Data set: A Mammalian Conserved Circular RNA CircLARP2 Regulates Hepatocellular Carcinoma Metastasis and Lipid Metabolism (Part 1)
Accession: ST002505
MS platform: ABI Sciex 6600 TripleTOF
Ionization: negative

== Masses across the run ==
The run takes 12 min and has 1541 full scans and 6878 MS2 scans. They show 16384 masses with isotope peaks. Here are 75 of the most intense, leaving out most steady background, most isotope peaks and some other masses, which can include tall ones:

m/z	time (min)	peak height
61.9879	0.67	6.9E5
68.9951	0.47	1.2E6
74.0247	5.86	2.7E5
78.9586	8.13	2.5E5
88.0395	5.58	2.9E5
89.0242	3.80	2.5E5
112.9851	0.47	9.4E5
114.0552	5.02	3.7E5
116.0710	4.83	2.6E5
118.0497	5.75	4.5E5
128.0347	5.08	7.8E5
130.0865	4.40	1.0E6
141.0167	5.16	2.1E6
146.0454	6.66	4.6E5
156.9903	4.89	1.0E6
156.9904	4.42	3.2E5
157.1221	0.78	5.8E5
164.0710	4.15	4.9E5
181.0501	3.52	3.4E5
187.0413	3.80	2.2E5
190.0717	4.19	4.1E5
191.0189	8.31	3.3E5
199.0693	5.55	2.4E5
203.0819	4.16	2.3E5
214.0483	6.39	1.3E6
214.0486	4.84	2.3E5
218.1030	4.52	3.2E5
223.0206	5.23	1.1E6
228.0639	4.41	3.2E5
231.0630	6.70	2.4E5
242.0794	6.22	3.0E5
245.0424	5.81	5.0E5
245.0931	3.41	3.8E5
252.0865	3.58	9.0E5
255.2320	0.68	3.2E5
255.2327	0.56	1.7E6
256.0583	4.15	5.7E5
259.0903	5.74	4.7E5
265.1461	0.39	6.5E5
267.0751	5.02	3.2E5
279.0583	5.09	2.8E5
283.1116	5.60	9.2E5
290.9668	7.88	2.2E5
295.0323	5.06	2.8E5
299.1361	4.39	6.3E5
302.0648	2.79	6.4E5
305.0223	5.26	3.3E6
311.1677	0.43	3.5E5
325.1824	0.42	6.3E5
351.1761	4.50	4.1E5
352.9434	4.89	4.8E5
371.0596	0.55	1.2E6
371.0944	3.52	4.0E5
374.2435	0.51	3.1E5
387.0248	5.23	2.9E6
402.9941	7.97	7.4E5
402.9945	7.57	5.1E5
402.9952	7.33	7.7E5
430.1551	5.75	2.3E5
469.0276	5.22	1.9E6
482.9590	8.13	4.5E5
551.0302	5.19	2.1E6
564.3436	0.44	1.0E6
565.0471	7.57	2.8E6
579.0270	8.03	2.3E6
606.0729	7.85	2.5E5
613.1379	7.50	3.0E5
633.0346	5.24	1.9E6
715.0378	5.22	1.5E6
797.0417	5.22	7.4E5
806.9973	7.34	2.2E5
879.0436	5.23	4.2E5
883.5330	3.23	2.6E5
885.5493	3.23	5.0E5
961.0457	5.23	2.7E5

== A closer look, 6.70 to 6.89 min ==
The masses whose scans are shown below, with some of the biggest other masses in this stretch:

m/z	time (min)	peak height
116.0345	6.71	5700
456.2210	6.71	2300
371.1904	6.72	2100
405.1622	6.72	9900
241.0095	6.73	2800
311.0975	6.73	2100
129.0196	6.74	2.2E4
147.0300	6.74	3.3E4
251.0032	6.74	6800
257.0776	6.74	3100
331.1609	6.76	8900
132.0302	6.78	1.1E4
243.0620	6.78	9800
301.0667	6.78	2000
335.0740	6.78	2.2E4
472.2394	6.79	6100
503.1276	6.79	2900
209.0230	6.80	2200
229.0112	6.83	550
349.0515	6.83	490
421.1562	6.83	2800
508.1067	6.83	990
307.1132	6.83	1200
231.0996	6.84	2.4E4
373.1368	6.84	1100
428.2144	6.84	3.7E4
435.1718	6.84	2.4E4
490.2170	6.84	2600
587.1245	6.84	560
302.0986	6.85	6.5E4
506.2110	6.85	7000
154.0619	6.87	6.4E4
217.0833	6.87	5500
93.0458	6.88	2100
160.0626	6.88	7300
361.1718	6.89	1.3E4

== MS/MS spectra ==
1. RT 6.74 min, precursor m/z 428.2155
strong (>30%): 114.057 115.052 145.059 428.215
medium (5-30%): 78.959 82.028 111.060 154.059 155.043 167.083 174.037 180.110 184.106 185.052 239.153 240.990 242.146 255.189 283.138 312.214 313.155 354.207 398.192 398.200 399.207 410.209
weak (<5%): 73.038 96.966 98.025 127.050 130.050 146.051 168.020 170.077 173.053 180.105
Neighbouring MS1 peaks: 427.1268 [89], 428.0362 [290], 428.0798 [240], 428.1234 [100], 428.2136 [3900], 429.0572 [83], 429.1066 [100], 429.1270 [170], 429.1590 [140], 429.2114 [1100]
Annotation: Likely formula C18H31N5O7 ([M-H]-, ion C18H30N5O7-). A better scan would help confirm this. Estimated probability 0.87.

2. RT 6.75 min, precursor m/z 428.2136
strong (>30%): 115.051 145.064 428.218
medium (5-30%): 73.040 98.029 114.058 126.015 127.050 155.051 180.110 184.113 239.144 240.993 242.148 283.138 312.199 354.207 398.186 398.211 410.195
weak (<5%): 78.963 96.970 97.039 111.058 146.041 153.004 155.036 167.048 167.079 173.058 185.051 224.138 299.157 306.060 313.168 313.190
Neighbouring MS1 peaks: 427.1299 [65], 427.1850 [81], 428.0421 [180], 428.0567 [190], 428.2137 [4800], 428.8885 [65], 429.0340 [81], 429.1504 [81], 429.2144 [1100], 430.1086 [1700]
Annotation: Likely formula C18H31N5O7 ([M-H]-, ion C18H30N5O7-). A better scan would help confirm this. Estimated probability 0.87.

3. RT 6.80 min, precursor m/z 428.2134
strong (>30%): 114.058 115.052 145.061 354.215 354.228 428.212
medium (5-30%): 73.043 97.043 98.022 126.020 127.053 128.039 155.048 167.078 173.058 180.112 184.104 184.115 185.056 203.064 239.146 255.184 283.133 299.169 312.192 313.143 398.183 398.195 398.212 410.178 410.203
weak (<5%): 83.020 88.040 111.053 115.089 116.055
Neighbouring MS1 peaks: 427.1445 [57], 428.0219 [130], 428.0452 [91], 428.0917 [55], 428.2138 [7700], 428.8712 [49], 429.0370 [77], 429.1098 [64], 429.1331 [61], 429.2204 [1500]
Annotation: Assigned ions: 410.203 C18H28N5O6-, 354.215 C16H28N5O4-, 180.112 C9H14N3O-, 173.058 C6H9N2O4-, 145.061 C5H9N2O3-, 115.052 C4H7N2O2-. Likely formula C18H31N5O7 ([M-H]-, ion C18H30N5O7-). Estimated probability 0.88.

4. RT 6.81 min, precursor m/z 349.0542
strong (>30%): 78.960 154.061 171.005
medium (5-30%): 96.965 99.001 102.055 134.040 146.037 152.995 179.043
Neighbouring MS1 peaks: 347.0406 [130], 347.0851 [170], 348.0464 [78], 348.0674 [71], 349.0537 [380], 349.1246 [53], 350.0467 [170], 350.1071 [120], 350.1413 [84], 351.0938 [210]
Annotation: Best ion formula, uncertain: C9H18O12P-. A better scan would help confirm this. Estimated probability 0.73.

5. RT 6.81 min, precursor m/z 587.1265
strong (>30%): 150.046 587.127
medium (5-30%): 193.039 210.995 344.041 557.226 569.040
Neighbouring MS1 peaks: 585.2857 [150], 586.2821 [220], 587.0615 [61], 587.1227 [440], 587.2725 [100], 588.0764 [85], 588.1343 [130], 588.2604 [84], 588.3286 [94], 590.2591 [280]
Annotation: Best ion formula, uncertain: C19H24N8O12P-. Estimated probability 0.63.

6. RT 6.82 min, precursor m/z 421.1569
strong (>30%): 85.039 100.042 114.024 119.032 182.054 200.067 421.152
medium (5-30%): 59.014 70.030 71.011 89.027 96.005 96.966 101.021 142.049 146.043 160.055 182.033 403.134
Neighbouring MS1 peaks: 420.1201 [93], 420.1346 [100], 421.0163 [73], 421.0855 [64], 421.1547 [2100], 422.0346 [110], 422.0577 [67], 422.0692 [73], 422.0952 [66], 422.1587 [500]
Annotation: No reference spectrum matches. No confident formula. Fragments with one fitting formula: 70.030 C3H4NO-, 59.014 C2H3O2-.

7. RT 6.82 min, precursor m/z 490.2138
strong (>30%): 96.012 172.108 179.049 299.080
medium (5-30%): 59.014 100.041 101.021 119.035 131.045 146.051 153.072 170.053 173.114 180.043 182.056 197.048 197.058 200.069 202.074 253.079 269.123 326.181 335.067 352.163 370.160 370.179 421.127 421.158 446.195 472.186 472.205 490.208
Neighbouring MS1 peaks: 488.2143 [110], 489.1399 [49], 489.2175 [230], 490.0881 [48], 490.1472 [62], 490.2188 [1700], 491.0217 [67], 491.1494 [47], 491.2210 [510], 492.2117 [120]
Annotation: Fragments: 472.205 C24H23FN9O-, 269.123 C15H14FN4-, 100.041 C4H6NO2-, 59.014 C2H3O2-. C24H25FN9O2- fits the precursor's mass; [M-H]- of C24H26FN9O2. Structure not assigned.

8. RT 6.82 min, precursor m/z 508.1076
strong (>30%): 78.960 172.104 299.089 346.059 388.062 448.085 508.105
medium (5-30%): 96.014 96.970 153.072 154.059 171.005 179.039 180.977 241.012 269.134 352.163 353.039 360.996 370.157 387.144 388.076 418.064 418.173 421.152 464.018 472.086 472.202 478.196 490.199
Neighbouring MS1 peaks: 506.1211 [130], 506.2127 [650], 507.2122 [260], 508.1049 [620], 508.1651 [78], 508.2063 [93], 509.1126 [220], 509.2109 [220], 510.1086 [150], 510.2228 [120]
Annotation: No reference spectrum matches. No confident formula. Neutral losses: 2 H2O to 472.086, C2H4O2 to 448.085.

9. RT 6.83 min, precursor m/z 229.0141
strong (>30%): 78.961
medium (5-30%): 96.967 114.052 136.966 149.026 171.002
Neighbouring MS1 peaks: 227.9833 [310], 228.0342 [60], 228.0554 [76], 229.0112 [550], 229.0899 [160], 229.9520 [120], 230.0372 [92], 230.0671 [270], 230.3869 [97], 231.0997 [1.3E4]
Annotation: The ion is C5H10O8P-. A better scan would help confirm this. Much of the strong signal is not assigned to this ion.

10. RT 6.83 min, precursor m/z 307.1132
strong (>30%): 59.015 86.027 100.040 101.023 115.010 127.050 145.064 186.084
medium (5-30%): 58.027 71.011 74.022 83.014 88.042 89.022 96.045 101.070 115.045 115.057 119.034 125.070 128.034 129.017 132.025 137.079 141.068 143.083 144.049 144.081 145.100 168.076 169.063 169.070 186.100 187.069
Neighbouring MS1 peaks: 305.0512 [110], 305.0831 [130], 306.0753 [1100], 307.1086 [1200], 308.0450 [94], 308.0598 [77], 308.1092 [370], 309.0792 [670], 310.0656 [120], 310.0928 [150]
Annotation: Likely formula C11H20N2O8 ([M-H]-, ion C11H19N2O8-). A better scan would help confirm this. Estimated probability 0.76.
Chance of each structure: Tn Antigen, CC(=O)NC1C(OCC(N)C(=O)O)OC(CO)C(O)C1O as [M-H]- 14%; CC(=O)NC1C(O)OC(CO)C(NC(C)=O)C1O as [M+HCOO]- 5%; other 81%

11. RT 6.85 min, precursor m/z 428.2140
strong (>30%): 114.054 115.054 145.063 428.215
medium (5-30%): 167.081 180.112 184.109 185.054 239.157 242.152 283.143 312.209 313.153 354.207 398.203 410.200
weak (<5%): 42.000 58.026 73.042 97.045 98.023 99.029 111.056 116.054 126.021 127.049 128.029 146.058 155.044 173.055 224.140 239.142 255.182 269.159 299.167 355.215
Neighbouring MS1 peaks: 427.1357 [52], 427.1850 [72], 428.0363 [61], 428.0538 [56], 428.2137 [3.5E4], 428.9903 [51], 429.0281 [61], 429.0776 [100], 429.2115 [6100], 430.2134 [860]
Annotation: Likely formula C18H31N5O7 ([M-H]-, ion C18H30N5O7-). Estimated probability 0.92.

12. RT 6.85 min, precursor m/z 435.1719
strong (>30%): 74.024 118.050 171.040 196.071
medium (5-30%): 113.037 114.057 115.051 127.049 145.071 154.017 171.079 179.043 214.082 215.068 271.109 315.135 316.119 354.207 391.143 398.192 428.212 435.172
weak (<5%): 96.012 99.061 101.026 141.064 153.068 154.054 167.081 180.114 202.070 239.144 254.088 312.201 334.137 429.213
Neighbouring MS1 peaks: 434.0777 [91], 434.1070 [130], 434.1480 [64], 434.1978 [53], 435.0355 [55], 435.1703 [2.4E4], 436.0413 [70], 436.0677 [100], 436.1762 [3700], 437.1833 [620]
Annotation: Likely formula C16H28N4O10 ([M-H]-, ion C16H27N4O10-). Estimated probability 0.98.
Chance of each structure for C16H28N4O10 [M-H]-: CC(=O)NC1C(NC(=O)CC(N)C(=O)NC(C(=O)O)C(C)O)OC(CO)C(O)C1O (in silico) 11%; other 89%

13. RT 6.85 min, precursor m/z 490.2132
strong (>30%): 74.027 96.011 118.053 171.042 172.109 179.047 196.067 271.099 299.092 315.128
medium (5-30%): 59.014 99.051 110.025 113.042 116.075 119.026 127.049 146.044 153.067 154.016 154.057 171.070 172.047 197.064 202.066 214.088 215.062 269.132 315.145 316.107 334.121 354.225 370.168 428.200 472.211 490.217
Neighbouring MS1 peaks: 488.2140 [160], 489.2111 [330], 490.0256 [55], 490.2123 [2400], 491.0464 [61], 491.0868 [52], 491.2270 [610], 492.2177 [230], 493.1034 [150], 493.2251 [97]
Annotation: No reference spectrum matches. No confident formula. Fragments with one fitting formula: 110.025 C5H4NO2-, 59.014 C2H3O2-.

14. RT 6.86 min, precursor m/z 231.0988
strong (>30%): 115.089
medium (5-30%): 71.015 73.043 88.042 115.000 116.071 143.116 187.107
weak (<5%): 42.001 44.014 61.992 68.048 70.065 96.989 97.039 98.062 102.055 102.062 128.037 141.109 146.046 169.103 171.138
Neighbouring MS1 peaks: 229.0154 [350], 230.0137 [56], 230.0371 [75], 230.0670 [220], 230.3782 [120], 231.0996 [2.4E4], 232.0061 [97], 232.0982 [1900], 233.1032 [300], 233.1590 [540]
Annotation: Likely formula C9H16N2O5 ([M-H]-, ion C9H15N2O5-). Estimated probability 0.97. Likely class: Carboxylic acids and derivatives.
Chance of each structure for C9H16N2O5 [M-H]-: H-val-asp-oh, CC(C)C(N)C(=O)NC(CC(=O)O)C(=O)O 35%; other 65%

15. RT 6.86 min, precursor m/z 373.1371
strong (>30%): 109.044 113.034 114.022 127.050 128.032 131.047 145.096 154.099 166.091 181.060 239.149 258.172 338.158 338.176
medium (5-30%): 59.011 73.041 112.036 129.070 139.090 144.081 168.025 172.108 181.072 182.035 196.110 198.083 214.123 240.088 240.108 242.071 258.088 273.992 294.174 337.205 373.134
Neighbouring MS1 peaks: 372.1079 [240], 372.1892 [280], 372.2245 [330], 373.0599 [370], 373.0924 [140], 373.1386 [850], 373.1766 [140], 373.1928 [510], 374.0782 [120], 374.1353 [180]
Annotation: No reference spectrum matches. No confident formula. Fragments with one fitting formula: 113.034 C4H5N2O2-, 73.041 C2H5N2O-. The spectrum may be mixed.

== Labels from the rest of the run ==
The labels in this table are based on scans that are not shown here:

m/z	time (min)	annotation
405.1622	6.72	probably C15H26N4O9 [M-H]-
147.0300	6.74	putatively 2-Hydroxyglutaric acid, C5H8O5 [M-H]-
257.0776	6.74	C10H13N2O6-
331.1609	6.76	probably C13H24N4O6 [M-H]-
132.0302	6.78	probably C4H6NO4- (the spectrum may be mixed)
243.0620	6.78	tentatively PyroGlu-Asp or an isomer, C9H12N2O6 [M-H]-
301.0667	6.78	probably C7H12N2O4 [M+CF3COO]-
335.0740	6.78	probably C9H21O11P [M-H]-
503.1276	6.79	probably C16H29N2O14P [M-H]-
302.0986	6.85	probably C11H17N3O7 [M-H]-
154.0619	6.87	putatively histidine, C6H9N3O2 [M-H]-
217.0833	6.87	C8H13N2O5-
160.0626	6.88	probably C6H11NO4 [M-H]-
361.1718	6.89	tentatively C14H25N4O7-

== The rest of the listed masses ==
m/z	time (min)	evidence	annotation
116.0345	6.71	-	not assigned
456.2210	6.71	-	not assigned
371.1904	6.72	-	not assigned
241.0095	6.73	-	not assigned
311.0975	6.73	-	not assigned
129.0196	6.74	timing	probably [M-H-H2O]- of the molecule that gives 147.0300 (putatively 2-Hydroxyglutaric acid)
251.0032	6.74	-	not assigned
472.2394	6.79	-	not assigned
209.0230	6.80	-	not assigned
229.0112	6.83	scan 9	probably C5H10O8P- (the spectrum may be mixed)
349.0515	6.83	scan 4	tentatively C9H18O12P-
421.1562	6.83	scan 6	not assigned
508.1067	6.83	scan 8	not assigned
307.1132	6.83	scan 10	probably C11H20N2O8 [M-H]-
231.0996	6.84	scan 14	probably C9H16N2O5 [M-H]-
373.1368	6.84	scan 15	not assigned
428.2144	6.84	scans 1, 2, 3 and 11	probably C18H31N5O7 [M-H]-
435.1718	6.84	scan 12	probably C16H28N4O10 [M-H]-
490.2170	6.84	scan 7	probably C24H26FN9O2 [M-H]-
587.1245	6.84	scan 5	tentatively C19H24N8O12P-
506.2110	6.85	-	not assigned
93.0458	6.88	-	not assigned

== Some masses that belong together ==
- At 6.74 min, 2 masses probably come from one molecule, putatively 2-Hydroxyglutaric acid (C5H8O5): 147.0300 [M-H]- and 129.0196 [M-H-H2O]-.